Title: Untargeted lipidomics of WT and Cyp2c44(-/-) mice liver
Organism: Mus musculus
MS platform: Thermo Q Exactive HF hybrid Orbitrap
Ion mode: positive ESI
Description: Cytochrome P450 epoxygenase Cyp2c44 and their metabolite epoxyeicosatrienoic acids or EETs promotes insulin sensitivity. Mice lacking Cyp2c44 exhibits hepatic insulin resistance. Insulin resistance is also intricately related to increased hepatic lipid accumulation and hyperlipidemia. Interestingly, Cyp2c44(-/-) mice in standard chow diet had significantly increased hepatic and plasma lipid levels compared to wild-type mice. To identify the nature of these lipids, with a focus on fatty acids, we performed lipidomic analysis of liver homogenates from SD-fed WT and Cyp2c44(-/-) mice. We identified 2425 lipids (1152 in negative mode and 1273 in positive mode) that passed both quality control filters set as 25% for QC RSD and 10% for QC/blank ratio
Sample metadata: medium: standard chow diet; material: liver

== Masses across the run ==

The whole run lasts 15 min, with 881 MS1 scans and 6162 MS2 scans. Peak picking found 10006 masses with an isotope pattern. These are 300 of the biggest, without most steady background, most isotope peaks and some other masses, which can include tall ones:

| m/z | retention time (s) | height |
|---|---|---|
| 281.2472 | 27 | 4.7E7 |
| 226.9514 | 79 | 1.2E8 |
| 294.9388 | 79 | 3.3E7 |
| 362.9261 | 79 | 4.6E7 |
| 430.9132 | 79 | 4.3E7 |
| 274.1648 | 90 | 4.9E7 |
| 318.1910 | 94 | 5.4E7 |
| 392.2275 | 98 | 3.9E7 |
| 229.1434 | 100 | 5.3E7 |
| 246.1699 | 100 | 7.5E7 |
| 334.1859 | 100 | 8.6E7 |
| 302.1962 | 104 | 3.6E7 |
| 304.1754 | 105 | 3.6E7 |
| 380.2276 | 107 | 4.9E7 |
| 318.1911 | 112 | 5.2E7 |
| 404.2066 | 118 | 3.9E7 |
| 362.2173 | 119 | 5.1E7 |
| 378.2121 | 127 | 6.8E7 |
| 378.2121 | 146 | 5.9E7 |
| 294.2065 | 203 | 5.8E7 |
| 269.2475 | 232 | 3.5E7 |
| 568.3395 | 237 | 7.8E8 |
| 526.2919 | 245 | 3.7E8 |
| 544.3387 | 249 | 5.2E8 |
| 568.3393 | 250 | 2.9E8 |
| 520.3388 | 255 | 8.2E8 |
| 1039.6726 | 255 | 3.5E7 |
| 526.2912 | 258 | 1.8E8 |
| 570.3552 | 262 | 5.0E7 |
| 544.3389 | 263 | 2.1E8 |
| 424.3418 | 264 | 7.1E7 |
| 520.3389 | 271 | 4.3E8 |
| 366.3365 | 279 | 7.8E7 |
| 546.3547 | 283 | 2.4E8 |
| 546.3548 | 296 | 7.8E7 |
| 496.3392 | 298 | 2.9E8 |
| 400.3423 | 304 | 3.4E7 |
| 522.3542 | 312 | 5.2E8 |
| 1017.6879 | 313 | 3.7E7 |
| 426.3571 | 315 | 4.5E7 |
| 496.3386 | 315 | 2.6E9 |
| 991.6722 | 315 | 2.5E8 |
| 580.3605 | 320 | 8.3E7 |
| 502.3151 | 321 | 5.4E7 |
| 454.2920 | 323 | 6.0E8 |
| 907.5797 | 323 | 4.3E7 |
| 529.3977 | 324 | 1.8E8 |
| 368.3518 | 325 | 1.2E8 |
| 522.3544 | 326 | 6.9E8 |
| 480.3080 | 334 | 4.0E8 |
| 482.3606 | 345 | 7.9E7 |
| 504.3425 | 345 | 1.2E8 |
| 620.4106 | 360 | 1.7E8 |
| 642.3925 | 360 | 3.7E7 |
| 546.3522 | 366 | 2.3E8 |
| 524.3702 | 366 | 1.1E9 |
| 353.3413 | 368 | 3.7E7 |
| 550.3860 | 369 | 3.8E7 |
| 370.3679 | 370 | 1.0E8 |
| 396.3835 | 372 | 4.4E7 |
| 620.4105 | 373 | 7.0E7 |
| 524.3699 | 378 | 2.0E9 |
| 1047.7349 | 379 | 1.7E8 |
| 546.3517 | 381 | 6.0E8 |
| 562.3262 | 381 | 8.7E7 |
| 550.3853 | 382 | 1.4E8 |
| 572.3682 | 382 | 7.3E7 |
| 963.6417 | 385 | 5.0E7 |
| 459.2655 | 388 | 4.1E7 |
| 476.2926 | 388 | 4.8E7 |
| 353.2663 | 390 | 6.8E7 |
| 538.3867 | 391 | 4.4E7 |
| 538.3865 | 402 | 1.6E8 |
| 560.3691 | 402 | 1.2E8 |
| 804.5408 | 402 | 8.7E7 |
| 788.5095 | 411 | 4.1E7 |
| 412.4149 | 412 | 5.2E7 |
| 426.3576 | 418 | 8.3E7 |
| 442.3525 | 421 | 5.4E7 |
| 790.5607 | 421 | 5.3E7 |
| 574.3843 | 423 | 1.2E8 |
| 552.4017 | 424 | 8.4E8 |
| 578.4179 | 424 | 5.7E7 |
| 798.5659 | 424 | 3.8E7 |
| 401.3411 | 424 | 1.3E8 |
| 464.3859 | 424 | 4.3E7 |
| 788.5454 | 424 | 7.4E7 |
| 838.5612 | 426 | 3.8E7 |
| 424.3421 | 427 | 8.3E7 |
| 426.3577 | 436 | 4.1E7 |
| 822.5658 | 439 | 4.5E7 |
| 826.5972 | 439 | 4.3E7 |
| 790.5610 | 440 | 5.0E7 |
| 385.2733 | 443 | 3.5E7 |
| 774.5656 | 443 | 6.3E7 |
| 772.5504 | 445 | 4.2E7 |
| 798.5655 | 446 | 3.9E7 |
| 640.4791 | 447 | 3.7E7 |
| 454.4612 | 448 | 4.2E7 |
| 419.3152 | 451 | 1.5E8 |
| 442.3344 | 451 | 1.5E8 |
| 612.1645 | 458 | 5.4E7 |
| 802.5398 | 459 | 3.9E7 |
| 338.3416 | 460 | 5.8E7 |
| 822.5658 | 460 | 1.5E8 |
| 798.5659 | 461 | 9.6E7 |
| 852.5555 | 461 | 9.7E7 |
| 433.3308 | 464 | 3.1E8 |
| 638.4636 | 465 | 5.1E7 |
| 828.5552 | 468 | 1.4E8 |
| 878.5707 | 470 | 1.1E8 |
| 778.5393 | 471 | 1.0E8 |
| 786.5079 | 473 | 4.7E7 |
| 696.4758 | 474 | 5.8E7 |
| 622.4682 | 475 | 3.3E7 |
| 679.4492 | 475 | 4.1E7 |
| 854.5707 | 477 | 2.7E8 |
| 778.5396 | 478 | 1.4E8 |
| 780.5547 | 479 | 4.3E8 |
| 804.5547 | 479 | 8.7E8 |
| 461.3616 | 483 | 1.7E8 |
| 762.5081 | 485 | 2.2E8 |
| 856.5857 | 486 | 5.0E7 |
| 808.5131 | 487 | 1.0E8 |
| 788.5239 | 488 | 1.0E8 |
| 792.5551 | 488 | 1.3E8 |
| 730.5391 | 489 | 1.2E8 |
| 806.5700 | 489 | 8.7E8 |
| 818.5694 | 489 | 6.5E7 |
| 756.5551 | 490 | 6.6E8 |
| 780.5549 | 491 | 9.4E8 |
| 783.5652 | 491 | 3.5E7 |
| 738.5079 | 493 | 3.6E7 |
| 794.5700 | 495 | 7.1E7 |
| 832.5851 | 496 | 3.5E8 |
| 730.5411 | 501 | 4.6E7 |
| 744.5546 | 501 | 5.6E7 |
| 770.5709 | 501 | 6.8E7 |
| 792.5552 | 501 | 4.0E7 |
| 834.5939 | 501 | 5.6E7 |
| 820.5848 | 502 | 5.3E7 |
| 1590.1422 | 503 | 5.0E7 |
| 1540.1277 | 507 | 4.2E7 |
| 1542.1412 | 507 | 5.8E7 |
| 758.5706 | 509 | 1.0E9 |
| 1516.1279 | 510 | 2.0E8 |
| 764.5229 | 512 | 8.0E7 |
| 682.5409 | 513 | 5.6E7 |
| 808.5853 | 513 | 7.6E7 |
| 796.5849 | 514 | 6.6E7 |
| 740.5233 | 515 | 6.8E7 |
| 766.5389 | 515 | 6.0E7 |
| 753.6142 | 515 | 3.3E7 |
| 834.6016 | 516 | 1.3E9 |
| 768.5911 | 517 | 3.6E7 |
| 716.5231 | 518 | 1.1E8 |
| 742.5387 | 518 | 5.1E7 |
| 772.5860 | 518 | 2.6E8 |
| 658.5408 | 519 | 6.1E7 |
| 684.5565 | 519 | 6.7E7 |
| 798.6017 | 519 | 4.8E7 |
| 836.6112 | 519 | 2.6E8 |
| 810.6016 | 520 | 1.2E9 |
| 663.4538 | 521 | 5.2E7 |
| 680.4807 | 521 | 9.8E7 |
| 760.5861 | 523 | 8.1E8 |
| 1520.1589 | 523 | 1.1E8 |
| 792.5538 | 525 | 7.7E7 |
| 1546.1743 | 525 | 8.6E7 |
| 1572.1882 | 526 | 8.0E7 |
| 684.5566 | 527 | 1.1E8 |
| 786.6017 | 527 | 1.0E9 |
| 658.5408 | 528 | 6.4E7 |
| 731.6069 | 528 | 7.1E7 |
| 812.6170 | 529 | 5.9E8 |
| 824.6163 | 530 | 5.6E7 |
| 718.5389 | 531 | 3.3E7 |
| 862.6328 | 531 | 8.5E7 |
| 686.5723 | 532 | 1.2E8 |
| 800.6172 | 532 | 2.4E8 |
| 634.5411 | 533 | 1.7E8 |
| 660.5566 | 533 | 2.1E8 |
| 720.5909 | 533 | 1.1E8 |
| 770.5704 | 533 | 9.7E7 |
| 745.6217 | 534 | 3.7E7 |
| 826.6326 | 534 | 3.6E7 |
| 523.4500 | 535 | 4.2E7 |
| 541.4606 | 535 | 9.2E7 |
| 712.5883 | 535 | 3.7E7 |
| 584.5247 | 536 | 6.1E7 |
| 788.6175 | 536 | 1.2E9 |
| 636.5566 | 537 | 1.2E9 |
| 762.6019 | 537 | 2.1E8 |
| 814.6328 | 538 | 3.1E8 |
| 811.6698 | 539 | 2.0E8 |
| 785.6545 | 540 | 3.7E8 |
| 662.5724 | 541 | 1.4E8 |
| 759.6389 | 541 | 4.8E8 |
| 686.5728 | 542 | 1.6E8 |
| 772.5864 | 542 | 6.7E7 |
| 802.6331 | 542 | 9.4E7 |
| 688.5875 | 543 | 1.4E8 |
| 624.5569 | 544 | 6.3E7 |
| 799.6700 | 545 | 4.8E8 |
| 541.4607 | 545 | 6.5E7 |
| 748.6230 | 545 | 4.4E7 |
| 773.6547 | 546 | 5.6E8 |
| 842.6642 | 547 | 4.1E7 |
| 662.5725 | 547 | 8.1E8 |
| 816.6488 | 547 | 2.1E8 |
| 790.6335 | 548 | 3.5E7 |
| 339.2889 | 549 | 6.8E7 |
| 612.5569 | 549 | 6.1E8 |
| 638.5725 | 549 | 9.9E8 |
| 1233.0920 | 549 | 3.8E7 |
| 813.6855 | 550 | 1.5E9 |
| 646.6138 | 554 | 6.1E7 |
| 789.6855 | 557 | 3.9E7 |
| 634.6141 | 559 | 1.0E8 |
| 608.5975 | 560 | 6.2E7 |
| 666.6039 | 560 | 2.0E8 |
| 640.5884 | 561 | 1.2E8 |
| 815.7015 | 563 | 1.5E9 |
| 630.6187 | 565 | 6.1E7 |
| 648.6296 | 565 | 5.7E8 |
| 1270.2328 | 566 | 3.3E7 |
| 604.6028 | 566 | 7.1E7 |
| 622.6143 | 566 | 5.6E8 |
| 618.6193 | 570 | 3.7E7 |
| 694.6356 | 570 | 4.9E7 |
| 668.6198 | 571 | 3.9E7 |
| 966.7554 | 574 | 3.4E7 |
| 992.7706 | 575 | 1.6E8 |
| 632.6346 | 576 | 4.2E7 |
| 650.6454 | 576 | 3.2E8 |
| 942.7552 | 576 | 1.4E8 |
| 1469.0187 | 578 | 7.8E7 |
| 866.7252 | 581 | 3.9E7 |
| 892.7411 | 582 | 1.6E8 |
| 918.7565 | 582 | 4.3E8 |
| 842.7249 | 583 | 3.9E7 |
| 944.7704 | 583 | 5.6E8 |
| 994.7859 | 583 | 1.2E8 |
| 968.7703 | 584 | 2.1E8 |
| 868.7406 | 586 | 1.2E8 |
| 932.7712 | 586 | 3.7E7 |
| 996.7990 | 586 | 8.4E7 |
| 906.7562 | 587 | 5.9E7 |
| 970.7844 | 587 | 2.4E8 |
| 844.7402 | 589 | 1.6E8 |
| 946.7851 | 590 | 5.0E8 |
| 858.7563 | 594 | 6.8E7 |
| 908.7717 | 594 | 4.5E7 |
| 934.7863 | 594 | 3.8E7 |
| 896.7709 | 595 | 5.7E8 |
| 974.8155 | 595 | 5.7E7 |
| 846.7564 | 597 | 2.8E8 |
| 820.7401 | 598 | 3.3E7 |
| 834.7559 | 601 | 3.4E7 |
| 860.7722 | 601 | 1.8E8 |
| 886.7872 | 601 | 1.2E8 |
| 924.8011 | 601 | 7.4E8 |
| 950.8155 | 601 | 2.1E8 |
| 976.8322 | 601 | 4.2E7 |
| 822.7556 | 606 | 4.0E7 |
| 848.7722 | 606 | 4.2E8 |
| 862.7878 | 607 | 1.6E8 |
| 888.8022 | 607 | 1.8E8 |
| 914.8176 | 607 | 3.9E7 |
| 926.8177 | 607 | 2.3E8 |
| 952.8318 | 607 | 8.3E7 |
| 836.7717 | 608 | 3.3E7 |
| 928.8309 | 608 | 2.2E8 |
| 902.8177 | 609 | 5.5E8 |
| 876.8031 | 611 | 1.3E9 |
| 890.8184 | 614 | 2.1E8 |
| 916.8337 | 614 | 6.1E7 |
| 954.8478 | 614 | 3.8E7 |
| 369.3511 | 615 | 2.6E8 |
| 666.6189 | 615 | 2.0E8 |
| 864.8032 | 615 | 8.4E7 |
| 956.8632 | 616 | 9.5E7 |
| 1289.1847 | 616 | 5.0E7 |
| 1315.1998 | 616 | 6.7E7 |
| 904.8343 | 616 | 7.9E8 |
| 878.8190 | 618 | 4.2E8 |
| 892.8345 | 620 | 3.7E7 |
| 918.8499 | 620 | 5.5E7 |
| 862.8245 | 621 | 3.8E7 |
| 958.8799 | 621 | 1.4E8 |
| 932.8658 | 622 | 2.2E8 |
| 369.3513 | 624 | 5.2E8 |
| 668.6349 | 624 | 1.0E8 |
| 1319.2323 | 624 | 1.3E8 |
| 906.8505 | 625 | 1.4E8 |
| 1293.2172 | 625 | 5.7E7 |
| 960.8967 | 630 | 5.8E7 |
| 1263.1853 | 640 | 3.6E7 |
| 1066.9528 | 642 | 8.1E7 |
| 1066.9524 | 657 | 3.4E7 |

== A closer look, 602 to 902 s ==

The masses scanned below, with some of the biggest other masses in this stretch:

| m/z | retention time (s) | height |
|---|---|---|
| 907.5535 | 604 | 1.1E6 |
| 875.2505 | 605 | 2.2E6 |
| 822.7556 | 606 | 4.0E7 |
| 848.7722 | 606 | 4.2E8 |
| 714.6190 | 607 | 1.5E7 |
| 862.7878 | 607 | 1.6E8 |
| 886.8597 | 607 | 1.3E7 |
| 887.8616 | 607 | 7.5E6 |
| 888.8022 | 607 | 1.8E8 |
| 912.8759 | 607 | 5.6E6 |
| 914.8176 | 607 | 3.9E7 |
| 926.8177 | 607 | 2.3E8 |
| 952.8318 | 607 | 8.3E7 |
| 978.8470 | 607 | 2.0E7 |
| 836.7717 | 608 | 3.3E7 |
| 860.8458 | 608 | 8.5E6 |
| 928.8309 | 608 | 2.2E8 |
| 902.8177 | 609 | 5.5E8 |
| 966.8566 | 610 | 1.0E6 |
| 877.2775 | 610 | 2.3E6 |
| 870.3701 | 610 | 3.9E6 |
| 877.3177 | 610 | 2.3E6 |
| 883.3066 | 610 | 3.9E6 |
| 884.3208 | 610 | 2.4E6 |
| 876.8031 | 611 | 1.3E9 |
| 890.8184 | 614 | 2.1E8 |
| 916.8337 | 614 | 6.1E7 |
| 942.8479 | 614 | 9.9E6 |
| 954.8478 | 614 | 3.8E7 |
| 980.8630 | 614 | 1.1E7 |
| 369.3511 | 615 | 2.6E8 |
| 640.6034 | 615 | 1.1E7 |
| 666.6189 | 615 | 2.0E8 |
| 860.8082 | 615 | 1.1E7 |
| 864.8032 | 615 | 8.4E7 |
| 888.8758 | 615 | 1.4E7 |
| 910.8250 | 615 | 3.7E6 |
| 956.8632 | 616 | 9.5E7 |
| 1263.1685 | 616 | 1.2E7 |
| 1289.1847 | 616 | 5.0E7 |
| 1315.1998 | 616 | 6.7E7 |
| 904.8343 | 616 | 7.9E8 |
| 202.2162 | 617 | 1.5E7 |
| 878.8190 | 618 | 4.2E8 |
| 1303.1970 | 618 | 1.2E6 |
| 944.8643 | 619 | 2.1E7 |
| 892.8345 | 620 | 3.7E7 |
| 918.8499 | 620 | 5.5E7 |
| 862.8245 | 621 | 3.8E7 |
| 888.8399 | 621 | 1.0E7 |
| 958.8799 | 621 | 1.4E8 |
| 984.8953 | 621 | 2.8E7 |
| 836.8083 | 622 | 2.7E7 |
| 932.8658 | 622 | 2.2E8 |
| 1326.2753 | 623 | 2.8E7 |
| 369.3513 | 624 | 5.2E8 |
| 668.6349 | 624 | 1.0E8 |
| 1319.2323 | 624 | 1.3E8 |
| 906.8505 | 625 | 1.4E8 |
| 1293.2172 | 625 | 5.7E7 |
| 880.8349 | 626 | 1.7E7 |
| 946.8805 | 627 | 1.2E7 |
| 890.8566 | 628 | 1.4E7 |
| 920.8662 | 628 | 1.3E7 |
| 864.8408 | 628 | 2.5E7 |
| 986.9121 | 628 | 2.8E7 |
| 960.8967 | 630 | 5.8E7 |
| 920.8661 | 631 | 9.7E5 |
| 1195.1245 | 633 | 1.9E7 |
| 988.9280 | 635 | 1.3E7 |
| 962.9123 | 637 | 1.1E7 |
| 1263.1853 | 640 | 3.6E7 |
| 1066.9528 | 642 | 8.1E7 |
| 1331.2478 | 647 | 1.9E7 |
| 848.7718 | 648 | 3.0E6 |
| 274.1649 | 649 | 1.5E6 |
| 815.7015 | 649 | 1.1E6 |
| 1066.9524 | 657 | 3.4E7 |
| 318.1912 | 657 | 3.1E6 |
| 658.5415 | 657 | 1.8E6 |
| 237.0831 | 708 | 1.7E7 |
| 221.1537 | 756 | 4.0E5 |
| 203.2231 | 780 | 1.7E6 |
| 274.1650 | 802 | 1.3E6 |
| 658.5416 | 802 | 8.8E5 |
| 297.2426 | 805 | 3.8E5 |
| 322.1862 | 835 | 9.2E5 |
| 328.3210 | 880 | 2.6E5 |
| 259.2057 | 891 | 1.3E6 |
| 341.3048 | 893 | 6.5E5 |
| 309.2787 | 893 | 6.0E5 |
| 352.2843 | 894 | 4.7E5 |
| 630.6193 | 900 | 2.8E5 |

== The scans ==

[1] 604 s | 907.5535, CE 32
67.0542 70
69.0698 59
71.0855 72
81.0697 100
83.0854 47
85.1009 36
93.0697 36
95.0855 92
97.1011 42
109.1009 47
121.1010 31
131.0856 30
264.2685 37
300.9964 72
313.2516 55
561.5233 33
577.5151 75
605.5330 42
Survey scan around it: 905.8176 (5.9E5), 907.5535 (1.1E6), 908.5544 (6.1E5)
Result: Small ions: 131.0856 C10H11+, 109.1009 C8H13+, 97.1011 C7H13+, 95.0855 C7H11+, 93.0697 C7H9+, 85.1009 C6H13+, 83.0854 C6H11+, 81.0697 C6H9+, 71.0855 C5H11+, 69.0698 C5H9+, 67.0542 C5H7+.

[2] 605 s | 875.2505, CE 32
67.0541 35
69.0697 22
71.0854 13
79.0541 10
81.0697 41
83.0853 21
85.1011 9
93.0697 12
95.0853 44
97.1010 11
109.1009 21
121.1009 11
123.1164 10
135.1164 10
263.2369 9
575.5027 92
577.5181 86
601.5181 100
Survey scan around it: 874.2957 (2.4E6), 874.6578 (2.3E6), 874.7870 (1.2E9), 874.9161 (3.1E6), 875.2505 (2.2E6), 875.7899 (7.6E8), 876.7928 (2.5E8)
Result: Small ions: 135.1164 C10H15+, 109.1009 C8H13+, 97.1010 C7H13+, 95.0853 C7H11+, 93.0697 C7H9+, 85.1011 C6H13+, 83.0853 C6H11+, 81.0697 C6H9+, 79.0541 C6H7+, 71.0854 C5H11+, 69.0697 C5H9+, 67.0541 C5H7+. The spectrum may be mixed.

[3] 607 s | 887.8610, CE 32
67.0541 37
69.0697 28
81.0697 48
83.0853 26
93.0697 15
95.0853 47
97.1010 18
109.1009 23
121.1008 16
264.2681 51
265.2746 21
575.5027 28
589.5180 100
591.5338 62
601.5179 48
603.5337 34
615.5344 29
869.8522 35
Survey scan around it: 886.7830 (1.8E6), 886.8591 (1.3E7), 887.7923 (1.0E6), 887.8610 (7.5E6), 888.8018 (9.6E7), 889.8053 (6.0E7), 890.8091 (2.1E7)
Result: Ion C58H112NO4+, likely [M+H]+ of C58H111NO4; structure open. The selected precursor is its M+1 isotope peak. (p = 0.80)

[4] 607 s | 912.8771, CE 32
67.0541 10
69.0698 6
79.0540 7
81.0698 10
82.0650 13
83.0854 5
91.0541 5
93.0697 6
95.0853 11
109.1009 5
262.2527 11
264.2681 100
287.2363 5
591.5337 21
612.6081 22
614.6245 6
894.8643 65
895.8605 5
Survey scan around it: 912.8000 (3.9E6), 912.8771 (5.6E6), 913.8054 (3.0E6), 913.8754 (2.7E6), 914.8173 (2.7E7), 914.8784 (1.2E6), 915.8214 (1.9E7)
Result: Ion formula probably C60H114NO4+. (p = 0.59).
Assigned peaks: 894.8643 C60H112NO3+ loss of H2O | 614.6245 C42H80NO+ | 612.6081 C42H78NO+ | 591.5337 C38H71O4+ | 287.2363 C20H31O+ | 264.2681 C18H34N+ | 262.2527 C18H32N+ | 109.1009 C8H13+ | 95.0853 C7H11+ | 93.0697 C7H9+ | 91.0541 C7H7+ | 83.0854 C6H11+ | 82.0650 C5H8N+ | 81.0698 C6H9+ | 79.0540 C6H7+ | 69.0698 C5H9+ | 67.0541 C5H7+

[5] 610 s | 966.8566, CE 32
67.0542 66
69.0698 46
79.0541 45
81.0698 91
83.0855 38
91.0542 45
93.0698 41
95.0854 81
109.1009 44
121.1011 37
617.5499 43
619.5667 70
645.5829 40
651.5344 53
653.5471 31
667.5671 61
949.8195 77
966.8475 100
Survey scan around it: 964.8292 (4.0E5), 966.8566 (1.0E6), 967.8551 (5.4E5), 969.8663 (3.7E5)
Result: Ion C62H112NO6+, likely [M+NH4]+ of C62H108O6; structure open. (p = 0.94).
Assigned peaks: 966.8475 C62H112NO6+ precursor | 949.8195 C62H109O6+ loss of NH3 | 667.5671 C44H75O4+ | 653.5471 C43H73O4+ | 651.5344 C43H71O4+ | 645.5829 C42H77O4+ | 619.5667 C40H75O4+ | 617.5499 C40H73O4+ | 109.1009 C8H13+ | 95.0854 C7H11+ | 93.0698 C7H9+ | 91.0542 C7H7+ | 83.0855 C6H11+ | 81.0698 C6H9+ | 79.0541 C6H7+ | 69.0698 C5H9+ | 67.0542 C5H7+

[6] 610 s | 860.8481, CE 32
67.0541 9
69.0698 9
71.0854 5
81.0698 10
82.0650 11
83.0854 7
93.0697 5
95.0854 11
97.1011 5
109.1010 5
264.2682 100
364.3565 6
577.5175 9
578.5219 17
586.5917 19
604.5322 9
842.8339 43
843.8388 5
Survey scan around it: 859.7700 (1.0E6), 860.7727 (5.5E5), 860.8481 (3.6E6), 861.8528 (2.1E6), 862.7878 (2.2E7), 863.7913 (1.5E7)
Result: Ion C56H110NO4+, likely [M+H]+ of C56H109NO4; structure open. (p = 0.84).
Possible structures for C56H109NO4 [M+H]+ (probability): CCCCCCCCCCCCCC=CC(O)C(COC(=O)CCCCCCCCCCCCCCC)NC(=O)CCCCCCCCCCCCCCCCCCCCC (in silico): 0.22 | other: 0.78
Assigned peaks: 842.8339 C56H108NO3+ loss of H2O | 586.5917 C40H76NO+ | 577.5175 C37H69O4+ | 364.3565 C24H46NO+ | 264.2682 C18H34N+ | 109.1010 C8H13+ | 97.1011 C7H13+ | 95.0854 C7H11+ | 93.0697 C7H9+ | 83.0854 C6H11+ | 82.0650 C5H8N+ | 81.0698 C6H9+ | 71.0854 C5H11+ | 69.0698 C5H9+ | 67.0541 C5H7+

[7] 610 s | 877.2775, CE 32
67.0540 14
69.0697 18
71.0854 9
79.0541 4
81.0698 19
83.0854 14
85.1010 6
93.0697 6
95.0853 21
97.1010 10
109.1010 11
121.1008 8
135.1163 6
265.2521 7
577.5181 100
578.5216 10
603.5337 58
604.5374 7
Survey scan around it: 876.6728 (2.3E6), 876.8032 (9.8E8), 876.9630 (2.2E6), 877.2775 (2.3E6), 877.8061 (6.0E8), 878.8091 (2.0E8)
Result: Small ions: 135.1163 C10H15+, 109.1010 C8H13+, 97.1010 C7H13+, 95.0853 C7H11+, 93.0697 C7H9+, 85.1010 C6H13+, 83.0854 C6H11+, 81.0698 C6H9+, 71.0854 C5H11+, 69.0697 C5H9+, 67.0540 C5H7+. The spectrum may be mixed.

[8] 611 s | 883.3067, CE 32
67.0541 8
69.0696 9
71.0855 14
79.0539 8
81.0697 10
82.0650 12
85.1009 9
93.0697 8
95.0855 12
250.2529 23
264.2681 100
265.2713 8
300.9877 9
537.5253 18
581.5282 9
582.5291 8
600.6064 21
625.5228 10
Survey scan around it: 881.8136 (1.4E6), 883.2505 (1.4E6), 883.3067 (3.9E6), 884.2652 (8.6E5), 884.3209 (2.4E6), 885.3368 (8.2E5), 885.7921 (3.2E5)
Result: Small ions: 95.0855 C7H11+, 93.0697 C7H9+, 85.1009 C6H13+, 82.0650 C5H8N+, 81.0697 C6H9+, 79.0539 C6H7+, 71.0855 C5H11+, 69.0696 C5H9+, 67.0541 C5H7+.

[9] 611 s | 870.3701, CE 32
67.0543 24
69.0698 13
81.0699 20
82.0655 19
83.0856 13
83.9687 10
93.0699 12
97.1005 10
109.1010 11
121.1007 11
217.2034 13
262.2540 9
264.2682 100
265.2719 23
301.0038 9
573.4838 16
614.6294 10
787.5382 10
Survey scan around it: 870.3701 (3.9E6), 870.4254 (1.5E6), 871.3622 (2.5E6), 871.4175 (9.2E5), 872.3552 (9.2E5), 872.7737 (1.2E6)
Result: Small ions: 109.1010 C8H13+, 97.1005 C7H13+, 93.0699 C7H9+, 83.0856 C6H11+, 82.0655 C5H8N+, 81.0699 C6H9+, 69.0698 C5H9+, 67.0543 C5H7+.

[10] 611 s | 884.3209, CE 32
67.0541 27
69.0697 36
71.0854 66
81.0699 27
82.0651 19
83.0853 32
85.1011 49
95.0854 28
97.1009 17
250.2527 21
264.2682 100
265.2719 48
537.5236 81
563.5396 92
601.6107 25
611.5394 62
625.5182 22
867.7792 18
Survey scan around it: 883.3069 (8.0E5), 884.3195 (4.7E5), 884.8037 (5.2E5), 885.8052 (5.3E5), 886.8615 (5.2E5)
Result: Small ions: 97.1009 C7H13+, 95.0854 C7H11+, 85.1011 C6H13+, 83.0853 C6H11+, 82.0651 C5H8N+, 81.0699 C6H9+, 71.0854 C5H11+, 69.0697 C5H9+, 67.0541 C5H7+. The spectrum may be mixed.

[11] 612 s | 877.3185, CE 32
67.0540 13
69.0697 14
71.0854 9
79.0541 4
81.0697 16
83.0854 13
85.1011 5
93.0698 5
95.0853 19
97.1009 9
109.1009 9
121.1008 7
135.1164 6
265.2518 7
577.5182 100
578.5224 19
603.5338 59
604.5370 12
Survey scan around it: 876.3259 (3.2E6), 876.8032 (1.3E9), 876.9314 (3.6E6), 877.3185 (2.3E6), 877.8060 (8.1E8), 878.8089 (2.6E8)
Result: Small ions: 135.1164 C10H15+, 109.1009 C8H13+, 97.1009 C7H13+, 95.0853 C7H11+, 93.0698 C7H9+, 83.0854 C6H11+, 81.0697 C6H9+, 71.0854 C5H11+, 69.0697 C5H9+, 67.0540 C5H7+. The spectrum may be mixed.

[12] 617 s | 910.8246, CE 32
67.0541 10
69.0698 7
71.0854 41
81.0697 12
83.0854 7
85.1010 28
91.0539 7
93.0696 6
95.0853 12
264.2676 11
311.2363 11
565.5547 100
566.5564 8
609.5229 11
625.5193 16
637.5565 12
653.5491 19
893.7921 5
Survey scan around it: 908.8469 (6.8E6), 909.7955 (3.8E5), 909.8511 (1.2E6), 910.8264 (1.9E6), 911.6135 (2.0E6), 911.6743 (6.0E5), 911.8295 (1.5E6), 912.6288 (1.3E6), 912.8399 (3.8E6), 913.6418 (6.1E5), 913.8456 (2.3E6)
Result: Ion formula probably C59H108NO5+.
Assigned peaks: 893.7921 C59H105O5+ loss of NH3 | 653.5491 C43H73O4+ | 637.5565 C43H73O3+ | 625.5193 C41H69O4+ | 609.5229 C41H69O3+ | 565.5547 C37H73O3+ | 311.2363 C22H31O+ | 264.2676 C18H34N+ | 95.0853 C7H11+ | 93.0696 C7H9+ | 91.0539 C7H7+ | 85.1010 C6H13+ | 83.0854 C6H11+ | 81.0697 C6H9+ | 71.0854 C5H11+ | 69.0698 C5H9+ | 67.0541 C5H7+

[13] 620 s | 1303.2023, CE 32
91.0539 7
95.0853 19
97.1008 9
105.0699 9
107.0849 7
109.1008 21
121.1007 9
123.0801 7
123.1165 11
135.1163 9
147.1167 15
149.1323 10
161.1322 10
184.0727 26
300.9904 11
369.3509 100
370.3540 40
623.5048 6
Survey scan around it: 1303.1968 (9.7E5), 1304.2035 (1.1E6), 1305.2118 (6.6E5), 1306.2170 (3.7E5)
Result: Small ions: 161.1322 C12H17+, 149.1323 C11H17+, 147.1167 C11H15+, 135.1163 C10H15+, 109.1008 C8H13+, 107.0849 C8H11+, 105.0699 C8H9+, 97.1008 C7H13+, 95.0853 C7H11+, 91.0539 C7H7+.

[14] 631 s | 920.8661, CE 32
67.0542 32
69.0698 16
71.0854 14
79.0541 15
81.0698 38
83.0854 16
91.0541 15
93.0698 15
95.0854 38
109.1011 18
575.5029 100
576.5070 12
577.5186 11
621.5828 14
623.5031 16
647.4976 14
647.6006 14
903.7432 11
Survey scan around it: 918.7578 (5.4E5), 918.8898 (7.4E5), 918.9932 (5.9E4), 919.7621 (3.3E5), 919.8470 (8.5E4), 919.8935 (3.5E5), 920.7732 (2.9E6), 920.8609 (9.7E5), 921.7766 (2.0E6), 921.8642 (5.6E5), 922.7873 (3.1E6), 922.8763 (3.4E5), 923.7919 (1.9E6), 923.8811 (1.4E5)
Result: Ion formula probably C58H114NO6+. (p = 0.87) The spectrum may be mixed.
Assigned peaks: 621.5828 C40H77O4+ | 577.5186 C37H69O4+ | 109.1011 C8H13+ | 95.0854 C7H11+ | 93.0698 C7H9+ | 91.0541 C7H7+ | 83.0854 C6H11+ | 81.0698 C6H9+ | 79.0541 C6H7+ | 71.0854 C5H11+ | 69.0698 C5H9+ | 67.0542 C5H7+

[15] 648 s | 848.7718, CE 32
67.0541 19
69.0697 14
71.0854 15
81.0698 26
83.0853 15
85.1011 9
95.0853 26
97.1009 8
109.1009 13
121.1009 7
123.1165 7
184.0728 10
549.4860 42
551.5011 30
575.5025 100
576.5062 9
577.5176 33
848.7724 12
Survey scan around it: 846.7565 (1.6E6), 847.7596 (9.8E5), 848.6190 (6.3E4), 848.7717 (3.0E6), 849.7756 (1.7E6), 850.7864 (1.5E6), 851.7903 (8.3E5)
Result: [M+NH4]+ of TG 50:2, C53H98O6 (rule-based lipid annotation). Sum composition; the individual chains are not resolved.
Assigned peaks: 848.7724 C53H102NO6+ precursor | 577.5176 C37H69O4+ | 575.5025 C37H67O4+ | 551.5011 C35H67O4+ | 549.4860 C35H65O4+ | 109.1009 C8H13+ | 97.1009 C7H13+ | 95.0853 C7H11+ | 85.1011 C6H13+ | 83.0853 C6H11+ | 81.0698 C6H9+ | 71.0854 C5H11+ | 69.0697 C5H9+ | 67.0541 C5H7+

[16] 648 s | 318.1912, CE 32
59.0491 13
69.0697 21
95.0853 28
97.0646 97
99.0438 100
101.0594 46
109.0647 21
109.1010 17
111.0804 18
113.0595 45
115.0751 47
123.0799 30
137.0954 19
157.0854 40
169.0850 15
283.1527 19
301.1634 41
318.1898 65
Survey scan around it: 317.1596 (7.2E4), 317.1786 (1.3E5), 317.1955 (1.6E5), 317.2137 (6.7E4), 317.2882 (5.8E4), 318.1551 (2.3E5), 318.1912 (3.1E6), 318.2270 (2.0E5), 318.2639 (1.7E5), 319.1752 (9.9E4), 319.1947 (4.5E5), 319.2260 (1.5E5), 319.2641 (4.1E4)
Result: The ion is C15H28NO6+. (p = 0.98).
Assigned peaks: 318.1898 C15H28NO6+ precursor | 301.1634 C15H25O6+ loss of NH3 | 283.1527 C15H23O5+ loss of H2O + NH3 | 169.0850 C9H13O3+ | 157.0854 C8H13O3+ | 137.0954 C9H13O+ | 115.0751 C6H11O2+ | 113.0595 C6H9O2+ | 111.0804 C7H11O+ | 109.1010 C8H13+ | 109.0647 C7H9O+ | 101.0594 C5H9O2+ | 99.0438 C5H7O2+ | 97.0646 C6H9O+ | 95.0853 C7H11+ | 69.0697 C5H9+ | 59.0491 C3H7O+

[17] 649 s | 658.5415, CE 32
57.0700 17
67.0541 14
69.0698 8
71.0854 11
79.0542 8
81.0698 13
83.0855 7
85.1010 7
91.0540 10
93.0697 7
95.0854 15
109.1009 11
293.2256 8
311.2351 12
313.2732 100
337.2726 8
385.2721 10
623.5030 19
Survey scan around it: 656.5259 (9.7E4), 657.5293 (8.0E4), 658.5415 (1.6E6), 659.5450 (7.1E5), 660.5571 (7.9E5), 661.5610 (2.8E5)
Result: Ion C41H72NO5+, likely [M+NH4]+ of C41H68O5; structure open. (p = 0.99).
Assigned peaks: 623.5030 C41H67O4+ loss of H2O + NH3 | 385.2721 C25H37O3+ | 337.2726 C21H37O3+ | 313.2732 C19H37O3+ | 311.2351 C22H31O+ | 293.2256 C22H29+ | 109.1009 C8H13+ | 95.0854 C7H11+ | 93.0697 C7H9+ | 91.0540 C7H7+ | 85.1010 C6H13+ | 83.0855 C6H11+ | 81.0698 C6H9+ | 79.0542 C6H7+ | 71.0854 C5H11+ | 69.0698 C5H9+ | 67.0541 C5H7+ | 57.0700 C4H9+

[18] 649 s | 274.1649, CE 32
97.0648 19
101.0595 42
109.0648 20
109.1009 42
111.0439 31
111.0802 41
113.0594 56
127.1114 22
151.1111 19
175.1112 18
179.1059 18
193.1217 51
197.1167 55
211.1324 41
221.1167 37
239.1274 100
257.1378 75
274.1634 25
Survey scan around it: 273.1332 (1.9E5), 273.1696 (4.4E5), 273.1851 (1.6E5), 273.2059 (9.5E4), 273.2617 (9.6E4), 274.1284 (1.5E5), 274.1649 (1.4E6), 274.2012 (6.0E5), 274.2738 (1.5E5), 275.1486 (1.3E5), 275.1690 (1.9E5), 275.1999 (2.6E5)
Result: The ion is C13H24NO5+. (p = 1.00).
Assigned peaks: 274.1634 C13H24NO5+ precursor | 257.1378 C13H21O5+ loss of NH3 | 239.1274 C13H19O4+ loss of H2O + NH3 | 221.1167 C13H17O3+ loss of 2 H2O + NH3 | 211.1324 C12H19O3+ loss of CH5NO2 | 197.1167 C11H17O3+ loss of C2H7NO2 | 193.1217 C12H17O2+ | 179.1059 C11H15O2+ | 175.1112 C12H15O+ | 151.1111 C10H15O+ | 127.1114 C8H15O+ | 113.0594 C6H9O2+ | 111.0802 C7H11O+ | 111.0439 C6H7O2+ | 109.1009 C8H13+ | 109.0648 C7H9O+ | 101.0595 C5H9O2+ | 97.0648 C6H9O+

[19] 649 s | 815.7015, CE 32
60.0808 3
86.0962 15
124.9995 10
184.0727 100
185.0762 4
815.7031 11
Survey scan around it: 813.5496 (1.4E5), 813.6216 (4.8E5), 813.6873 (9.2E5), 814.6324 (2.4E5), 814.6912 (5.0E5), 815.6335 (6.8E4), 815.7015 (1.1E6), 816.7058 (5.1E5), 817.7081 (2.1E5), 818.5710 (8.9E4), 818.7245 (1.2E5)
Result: Fragments are those of a sphingomyelin. Mass fits SM 42:1;O2, C47H95N2O6P, as [M+H]+.
Assigned peaks: 815.7031 C47H96N2O6P+ precursor | 184.0727 C5H15NO4P+ | 124.9995 C2H6O4P+ | 86.0962 C5H12N+

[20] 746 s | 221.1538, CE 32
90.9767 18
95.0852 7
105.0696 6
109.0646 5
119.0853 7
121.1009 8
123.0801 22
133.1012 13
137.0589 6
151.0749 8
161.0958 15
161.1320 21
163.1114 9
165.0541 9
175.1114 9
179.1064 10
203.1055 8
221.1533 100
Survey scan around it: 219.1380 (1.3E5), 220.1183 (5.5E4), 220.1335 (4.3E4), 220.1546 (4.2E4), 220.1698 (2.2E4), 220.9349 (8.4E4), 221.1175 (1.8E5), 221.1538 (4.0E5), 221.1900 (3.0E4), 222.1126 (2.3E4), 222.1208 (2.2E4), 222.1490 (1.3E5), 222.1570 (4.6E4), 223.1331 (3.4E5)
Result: Ion C14H21O2+, likely [M+H]+ of C14H20O2; structure open. (p = 0.70).
Assigned peaks: 221.1533 C14H21O2+ precursor | 179.1064 C11H15O2+ loss of C3H6 | 175.1114 C12H15O+ loss of C2H6O | 163.1114 C11H15O+ loss of C3H6O | 161.1320 C12H17+ loss of C2H4O2 | 161.0958 C11H13O+ loss of C3H8O | 151.0749 C9H11O2+ loss of C5H10 | 137.0589 C8H9O2+ loss of C6H12 | 133.1012 C10H13+ loss of C4H8O2 | 119.0853 C9H11+ | 109.0646 C7H9O+ | 105.0696 C8H9+ | 95.0852 C7H11+

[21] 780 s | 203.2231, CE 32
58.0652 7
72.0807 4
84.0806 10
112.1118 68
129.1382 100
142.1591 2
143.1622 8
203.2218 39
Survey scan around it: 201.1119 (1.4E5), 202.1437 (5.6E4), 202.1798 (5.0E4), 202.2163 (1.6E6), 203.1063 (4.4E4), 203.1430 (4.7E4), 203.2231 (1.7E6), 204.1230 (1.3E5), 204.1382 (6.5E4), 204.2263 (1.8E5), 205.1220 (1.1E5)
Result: Ion C10H27N4+, likely [M+H]+ of C10H26N4; structure open. (p = 1.00).
Assigned peaks: 203.2218 C10H27N4+ precursor | 129.1382 C7H17N2+ loss of C3H10N2 | 84.0806 C5H10N+ | 58.0652 C3H8N+

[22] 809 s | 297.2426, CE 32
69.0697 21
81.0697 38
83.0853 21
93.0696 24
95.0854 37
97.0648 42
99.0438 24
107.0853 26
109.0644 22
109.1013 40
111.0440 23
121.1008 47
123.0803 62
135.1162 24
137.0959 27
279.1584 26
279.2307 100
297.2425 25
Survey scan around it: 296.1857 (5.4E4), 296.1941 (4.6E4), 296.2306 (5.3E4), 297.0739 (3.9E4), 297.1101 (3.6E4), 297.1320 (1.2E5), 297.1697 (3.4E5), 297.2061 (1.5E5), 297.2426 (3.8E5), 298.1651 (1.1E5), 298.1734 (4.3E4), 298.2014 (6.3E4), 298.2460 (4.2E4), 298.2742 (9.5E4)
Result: The ion is C18H33O3+. (p = 1.00).
Assigned peaks: 297.2425 C18H33O3+ precursor | 279.2307 C18H31O2+ loss of H2O | 137.0959 C9H13O+ | 135.1162 C10H15+ | 111.0440 C6H7O2+ | 109.1013 C8H13+ | 109.0644 C7H9O+ | 107.0853 C8H11+ | 99.0438 C5H7O2+ | 97.0648 C6H9O+ | 95.0854 C7H11+ | 93.0696 C7H9+ | 83.0853 C6H11+ | 81.0697 C6H9+ | 69.0697 C5H9+

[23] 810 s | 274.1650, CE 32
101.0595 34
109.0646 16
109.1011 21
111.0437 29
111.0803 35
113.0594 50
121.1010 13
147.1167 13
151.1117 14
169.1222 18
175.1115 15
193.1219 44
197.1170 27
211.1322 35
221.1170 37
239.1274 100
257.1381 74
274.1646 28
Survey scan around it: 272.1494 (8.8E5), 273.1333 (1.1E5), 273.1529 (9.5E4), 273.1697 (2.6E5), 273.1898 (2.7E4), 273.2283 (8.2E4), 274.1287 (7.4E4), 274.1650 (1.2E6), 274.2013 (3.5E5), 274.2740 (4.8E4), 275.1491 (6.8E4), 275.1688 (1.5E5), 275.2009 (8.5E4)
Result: The ion is C13H24NO5+. (p = 1.00).
Assigned peaks: 274.1646 C13H24NO5+ precursor | 257.1381 C13H21O5+ loss of NH3 | 239.1274 C13H19O4+ loss of H2O + NH3 | 221.1170 C13H17O3+ loss of 2 H2O + NH3 | 211.1322 C12H19O3+ loss of CH5NO2 | 197.1170 C11H17O3+ loss of C2H7NO2 | 193.1219 C12H17O2+ | 175.1115 C12H15O+ | 169.1222 C10H17O2+ | 151.1117 C10H15O+ | 147.1167 C11H15+ | 113.0594 C6H9O2+ | 111.0803 C7H11O+ | 111.0437 C6H7O2+ | 109.1011 C8H13+ | 109.0646 C7H9O+ | 101.0595 C5H9O2+

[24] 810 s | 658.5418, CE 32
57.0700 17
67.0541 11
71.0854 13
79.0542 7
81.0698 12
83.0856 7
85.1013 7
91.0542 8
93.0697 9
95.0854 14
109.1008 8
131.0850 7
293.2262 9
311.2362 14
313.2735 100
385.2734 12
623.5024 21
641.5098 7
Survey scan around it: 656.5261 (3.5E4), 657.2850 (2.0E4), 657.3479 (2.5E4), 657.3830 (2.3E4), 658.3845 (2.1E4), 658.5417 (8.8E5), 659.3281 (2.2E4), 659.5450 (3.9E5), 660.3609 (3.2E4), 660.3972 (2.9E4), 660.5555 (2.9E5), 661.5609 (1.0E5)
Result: [M+NH4]+ of DG 16:0_22:6, C41H68O5 (rule-based lipid annotation).
Assigned peaks: 641.5098 C41H69O5+ loss of NH3 | 623.5024 C41H67O4+ loss of H2O + NH3 | 385.2734 C25H37O3+ | 313.2735 C19H37O3+ | 311.2362 C22H31O+ | 293.2262 C22H29+ | 131.0850 C10H11+ | 109.1008 C8H13+ | 95.0854 C7H11+ | 93.0697 C7H9+ | 91.0542 C7H7+ | 85.1013 C6H13+ | 83.0856 C6H11+ | 81.0698 C6H9+ | 79.0542 C6H7+ | 71.0854 C5H11+ | 67.0541 C5H7+ | 57.0700 C4H9+

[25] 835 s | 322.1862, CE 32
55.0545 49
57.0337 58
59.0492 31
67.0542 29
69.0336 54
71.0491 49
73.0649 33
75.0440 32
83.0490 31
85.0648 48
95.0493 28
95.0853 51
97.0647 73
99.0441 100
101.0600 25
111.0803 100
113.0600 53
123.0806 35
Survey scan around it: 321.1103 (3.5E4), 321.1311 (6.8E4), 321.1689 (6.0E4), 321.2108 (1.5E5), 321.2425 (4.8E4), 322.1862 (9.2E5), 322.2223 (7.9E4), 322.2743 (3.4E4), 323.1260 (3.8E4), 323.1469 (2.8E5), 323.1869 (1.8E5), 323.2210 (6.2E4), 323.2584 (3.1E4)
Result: Ion C14H28NO7+, likely [M+NH4]+ of C14H24O7; structure open. (p = 0.75).
Assigned peaks: 113.0600 C6H9O2+ | 111.0803 C7H11O+ | 101.0600 C5H9O2+ | 99.0441 C5H7O2+ | 97.0647 C6H9O+ | 95.0853 C7H11+ | 95.0493 C6H7O+ | 85.0648 C5H9O+ | 83.0490 C5H7O+ | 75.0440 C3H7O2+ | 73.0649 C4H9O+ | 71.0491 C4H7O+ | 69.0336 C4H5O+ | 67.0542 C5H7+ | 59.0492 C3H7O+ | 57.0337 C3H5O+ | 55.0545 C4H7+

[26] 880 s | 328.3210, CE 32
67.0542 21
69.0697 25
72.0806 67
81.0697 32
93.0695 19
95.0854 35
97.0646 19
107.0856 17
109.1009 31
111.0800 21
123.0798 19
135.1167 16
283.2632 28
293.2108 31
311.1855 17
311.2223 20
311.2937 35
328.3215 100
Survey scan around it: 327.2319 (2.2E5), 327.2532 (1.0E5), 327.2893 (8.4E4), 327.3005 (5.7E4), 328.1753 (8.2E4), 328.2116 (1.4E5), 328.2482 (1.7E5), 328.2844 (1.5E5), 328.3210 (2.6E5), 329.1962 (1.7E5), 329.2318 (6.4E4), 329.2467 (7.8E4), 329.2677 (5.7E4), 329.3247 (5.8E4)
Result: Ion formula probably C20H42NO2+. (p = 0.84) The spectrum may be mixed.
Assigned peaks: 328.3215 C20H42NO2+ precursor | 311.2937 C20H39O2+ loss of NH3 | 283.2632 C18H35O2+ loss of C2H7N | 135.1167 C10H15+ | 111.0800 C7H11O+ | 109.1009 C8H13+ | 107.0856 C8H11+ | 97.0646 C6H9O+ | 95.0854 C7H11+ | 93.0695 C7H9+ | 81.0697 C6H9+ | 72.0806 C4H10N+ | 69.0697 C5H9+ | 67.0542 C5H7+

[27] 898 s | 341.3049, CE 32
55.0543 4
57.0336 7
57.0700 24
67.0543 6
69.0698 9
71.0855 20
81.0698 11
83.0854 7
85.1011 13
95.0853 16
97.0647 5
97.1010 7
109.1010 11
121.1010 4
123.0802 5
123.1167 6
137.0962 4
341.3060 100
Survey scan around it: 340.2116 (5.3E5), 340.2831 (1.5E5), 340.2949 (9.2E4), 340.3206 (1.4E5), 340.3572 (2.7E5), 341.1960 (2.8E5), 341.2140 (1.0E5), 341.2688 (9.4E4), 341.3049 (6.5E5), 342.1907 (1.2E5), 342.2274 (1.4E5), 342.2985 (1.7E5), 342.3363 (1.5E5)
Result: The ion is C21H41O3+. (p = 1.00). Likely class: Glycerolipids. May be an in-source fragment.
Assigned peaks: 341.3060 C21H41O3+ precursor | 137.0962 C9H13O+ | 109.1010 C8H13+ | 97.1010 C7H13+ | 97.0647 C6H9O+ | 95.0853 C7H11+ | 85.1011 C6H13+ | 83.0854 C6H11+ | 81.0698 C6H9+ | 71.0855 C5H11+ | 69.0698 C5H9+ | 67.0543 C5H7+ | 57.0700 C4H9+ | 57.0336 C3H5O+ | 55.0543 C4H7+

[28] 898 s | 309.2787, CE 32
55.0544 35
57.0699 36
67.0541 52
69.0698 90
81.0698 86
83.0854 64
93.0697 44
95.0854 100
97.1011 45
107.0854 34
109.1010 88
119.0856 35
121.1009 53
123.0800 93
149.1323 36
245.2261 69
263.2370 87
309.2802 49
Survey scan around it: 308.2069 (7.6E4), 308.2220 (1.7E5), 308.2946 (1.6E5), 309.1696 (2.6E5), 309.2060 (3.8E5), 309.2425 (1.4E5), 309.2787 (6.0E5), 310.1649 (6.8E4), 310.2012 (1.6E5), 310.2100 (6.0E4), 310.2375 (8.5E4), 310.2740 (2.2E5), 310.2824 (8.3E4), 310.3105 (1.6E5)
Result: The ion is C20H37O2+. (p = 1.00). Likely class: Fatty Acyls.
Assigned peaks: 309.2802 C20H37O2+ precursor | 263.2370 C18H31O+ loss of C2H6O | 245.2261 C18H29+ | 149.1323 C11H17+ | 119.0856 C9H11+ | 109.1010 C8H13+ | 107.0854 C8H11+ | 97.1011 C7H13+ | 95.0854 C7H11+ | 93.0697 C7H9+ | 83.0854 C6H11+ | 81.0698 C6H9+ | 69.0698 C5H9+ | 67.0541 C5H7+ | 57.0699 C4H9+ | 55.0544 C4H7+

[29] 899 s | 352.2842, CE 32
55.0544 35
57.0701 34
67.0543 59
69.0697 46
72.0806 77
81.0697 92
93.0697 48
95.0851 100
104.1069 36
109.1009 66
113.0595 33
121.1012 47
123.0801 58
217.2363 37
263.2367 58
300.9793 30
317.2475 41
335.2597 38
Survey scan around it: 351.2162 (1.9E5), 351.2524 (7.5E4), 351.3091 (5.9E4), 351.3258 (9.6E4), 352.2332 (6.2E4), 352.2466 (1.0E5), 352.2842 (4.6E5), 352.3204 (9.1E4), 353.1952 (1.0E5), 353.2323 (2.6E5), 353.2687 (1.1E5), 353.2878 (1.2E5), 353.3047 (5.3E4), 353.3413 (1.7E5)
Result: The ion is C21H38NO3+. (p = 0.99).
Assigned peaks: 335.2597 C21H35O3+ loss of NH3 | 317.2475 C21H33O2+ loss of H2O + NH3 | 263.2367 C18H31O+ loss of C3H7NO2 | 113.0595 C6H9O2+ | 109.1009 C8H13+ | 95.0851 C7H11+ | 93.0697 C7H9+ | 81.0697 C6H9+ | 69.0697 C5H9+ | 67.0543 C5H7+ | 57.0701 C4H9+ | 55.0544 C4H7+

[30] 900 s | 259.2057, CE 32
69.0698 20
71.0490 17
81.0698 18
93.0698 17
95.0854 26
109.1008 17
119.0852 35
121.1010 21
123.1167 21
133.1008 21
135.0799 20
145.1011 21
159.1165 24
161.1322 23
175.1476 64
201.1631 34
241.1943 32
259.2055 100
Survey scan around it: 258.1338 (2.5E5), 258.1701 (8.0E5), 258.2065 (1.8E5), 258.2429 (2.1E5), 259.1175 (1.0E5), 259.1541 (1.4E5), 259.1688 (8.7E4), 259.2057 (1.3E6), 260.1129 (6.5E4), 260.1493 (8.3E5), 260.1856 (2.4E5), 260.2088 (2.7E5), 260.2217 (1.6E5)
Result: The ion is C18H27O+. (p = 1.00).
Assigned peaks: 259.2055 C18H27O+ precursor | 241.1943 C18H25+ loss of H2O | 201.1631 C15H21+ loss of C3H6O | 175.1476 C13H19+ loss of C5H8O | 161.1322 C12H17+ loss of C6H10O | 159.1165 C12H15+ | 145.1011 C11H13+ | 135.0799 C9H11O+ | 133.1008 C10H13+ | 119.0852 C9H11+ | 109.1008 C8H13+ | 95.0854 C7H11+ | 93.0698 C7H9+ | 81.0698 C6H9+ | 71.0490 C4H7O+ | 69.0698 C5H9+

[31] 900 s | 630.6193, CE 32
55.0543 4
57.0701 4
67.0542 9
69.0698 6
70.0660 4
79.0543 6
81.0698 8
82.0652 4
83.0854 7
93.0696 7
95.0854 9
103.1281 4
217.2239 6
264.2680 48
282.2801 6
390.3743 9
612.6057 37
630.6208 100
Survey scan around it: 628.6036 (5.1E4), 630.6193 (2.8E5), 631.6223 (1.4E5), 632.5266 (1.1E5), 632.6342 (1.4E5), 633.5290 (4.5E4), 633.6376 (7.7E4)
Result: Lipid: Cer 18:1;O2/24:1 (C42H81NO3, [M+H-H2O]+).
Assigned peaks: 630.6208 C42H80NO2+ precursor | 612.6057 C42H78NO+ loss of H2O | 390.3743 C26H48NO+ | 282.2801 C18H36NO+ | 264.2680 C18H34N+ | 95.0854 C7H11+ | 93.0696 C7H9+ | 83.0854 C6H11+ | 82.0652 C5H8N+ | 81.0698 C6H9+ | 79.0543 C6H7+ | 70.0660 C4H8N+ | 69.0698 C5H9+ | 67.0542 C5H7+ | 57.0701 C4H9+ | 55.0543 C4H7+

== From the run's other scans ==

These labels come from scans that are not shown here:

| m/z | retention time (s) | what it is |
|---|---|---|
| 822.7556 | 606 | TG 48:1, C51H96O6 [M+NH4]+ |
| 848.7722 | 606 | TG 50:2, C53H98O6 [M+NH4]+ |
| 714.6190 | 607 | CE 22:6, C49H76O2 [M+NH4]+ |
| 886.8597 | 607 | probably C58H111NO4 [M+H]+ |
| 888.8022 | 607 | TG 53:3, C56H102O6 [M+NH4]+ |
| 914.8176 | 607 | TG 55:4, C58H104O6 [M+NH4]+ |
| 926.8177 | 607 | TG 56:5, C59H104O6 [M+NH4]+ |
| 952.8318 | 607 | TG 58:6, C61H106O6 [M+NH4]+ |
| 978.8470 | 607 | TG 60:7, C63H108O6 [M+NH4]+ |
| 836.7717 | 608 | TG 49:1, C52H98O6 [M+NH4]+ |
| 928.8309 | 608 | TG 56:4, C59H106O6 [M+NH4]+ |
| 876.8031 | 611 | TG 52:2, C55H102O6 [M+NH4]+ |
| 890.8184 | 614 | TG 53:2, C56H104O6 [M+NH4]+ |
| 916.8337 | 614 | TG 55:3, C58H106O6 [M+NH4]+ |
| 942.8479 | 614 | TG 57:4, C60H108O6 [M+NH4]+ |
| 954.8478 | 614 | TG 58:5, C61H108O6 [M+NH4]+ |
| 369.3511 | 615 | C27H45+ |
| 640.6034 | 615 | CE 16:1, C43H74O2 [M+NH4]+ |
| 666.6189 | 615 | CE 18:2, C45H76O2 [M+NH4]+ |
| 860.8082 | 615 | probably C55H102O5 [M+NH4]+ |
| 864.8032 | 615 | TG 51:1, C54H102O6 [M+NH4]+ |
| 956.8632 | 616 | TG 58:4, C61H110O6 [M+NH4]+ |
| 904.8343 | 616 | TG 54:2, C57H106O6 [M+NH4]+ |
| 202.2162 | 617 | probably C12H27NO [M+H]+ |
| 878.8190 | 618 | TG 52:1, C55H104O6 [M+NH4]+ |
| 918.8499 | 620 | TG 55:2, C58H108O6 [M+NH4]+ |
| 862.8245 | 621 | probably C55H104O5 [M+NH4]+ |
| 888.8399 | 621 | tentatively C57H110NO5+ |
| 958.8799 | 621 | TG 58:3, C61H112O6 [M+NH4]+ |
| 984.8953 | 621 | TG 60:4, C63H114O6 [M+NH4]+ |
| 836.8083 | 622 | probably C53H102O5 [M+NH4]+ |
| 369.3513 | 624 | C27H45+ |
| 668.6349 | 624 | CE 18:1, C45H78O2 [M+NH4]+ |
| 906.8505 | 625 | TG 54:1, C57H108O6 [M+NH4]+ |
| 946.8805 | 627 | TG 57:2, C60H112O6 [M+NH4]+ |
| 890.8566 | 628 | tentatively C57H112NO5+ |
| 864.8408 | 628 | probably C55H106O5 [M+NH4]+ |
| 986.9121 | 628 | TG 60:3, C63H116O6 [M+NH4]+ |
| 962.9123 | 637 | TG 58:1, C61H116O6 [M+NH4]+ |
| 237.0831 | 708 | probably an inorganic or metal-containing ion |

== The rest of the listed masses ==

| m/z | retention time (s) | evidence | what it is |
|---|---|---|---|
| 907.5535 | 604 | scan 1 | unknown |
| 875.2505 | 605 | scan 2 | unknown |
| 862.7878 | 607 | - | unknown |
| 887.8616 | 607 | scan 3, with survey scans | probably an isotope peak of 886.8597 |
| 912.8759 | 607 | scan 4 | tentatively C60H114NO4+ |
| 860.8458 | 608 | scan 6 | probably C56H109NO4 [M+H]+ |
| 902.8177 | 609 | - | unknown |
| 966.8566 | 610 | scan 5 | probably C62H108O6 [M+NH4]+ |
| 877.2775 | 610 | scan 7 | unknown |
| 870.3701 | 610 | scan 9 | unknown |
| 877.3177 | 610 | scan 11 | unknown |
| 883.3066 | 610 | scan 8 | unknown |
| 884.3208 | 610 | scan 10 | unknown |
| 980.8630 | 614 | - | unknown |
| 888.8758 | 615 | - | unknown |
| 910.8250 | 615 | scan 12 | tentatively C59H108NO5+ |
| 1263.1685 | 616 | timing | probably [2M+NH4]+ of the molecule that gives 640.6034 (CE 16:1) |
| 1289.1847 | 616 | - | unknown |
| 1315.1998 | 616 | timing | probably [2M+NH4]+ of the molecule that gives 666.6189 (CE 18:2) |
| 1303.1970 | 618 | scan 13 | unknown |
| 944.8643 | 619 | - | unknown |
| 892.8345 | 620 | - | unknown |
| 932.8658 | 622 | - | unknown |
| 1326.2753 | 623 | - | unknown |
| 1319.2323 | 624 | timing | probably [2M+NH4]+ of the molecule that gives 668.6349 (CE 18:1) |
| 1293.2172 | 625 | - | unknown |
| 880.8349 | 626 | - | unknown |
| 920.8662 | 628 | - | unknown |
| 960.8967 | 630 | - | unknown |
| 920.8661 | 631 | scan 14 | tentatively C58H114NO6+ (the spectrum may be mixed) |
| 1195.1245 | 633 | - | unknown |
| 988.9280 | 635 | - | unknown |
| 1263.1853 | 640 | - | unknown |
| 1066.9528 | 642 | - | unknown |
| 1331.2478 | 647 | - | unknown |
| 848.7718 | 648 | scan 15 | TG 50:2, C53H98O6 [M+NH4]+ |
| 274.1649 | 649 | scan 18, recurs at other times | C13H24NO5+ (perhaps background, or a peak's tail) |
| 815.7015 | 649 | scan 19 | SM 42:1;O2, C47H95N2O6P [M+H]+ |
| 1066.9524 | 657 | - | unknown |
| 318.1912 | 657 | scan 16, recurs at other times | C15H28NO6+ (perhaps background, or a peak's tail) |
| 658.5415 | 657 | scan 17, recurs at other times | probably C41H68O5 [M+NH4]+ (perhaps background, or a peak's tail) |
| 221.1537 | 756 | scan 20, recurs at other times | probably C14H20O2 [M+H]+ (perhaps background, or a peak's tail) |
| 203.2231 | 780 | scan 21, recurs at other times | probably C10H26N4 [M+H]+ (perhaps background, or a peak's tail) |
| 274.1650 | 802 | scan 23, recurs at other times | C13H24NO5+ (perhaps background, or a peak's tail) |
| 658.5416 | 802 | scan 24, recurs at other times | DG 16:0_22:6, C41H68O5 [M+NH4]+ (perhaps background, or a peak's tail) |
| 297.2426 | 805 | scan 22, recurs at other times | C18H33O3+ (perhaps background, or a peak's tail) |
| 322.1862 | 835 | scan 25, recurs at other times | probably C14H24O7 [M+NH4]+ (perhaps background, or a peak's tail) |
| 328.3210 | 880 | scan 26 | tentatively C20H42NO2+ (the spectrum may be mixed) |
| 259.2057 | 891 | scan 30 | C18H27O+ |
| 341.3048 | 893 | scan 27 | C21H41O3+ |
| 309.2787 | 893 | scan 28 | C20H37O2+ |
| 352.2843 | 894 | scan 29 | C21H38NO3+ |
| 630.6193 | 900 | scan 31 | Cer 18:1;O2/24:1, C42H81NO3 [M+H-H2O]+ |

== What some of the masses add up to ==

- At 615 s, 2 masses probably come from one molecule, CE 18:2 (C45H76O2): 666.6189 [M+NH4]+ and 1315.1998 [2M+NH4]+.
- At 615 s, 2 masses probably come from one molecule, CE 16:1 (C43H74O2): 640.6034 [M+NH4]+ and 1263.1685 [2M+NH4]+.
- At 624 s, 2 masses probably come from one molecule, CE 18:1 (C45H78O2): 668.6349 [M+NH4]+ and 1319.2323 [2M+NH4]+.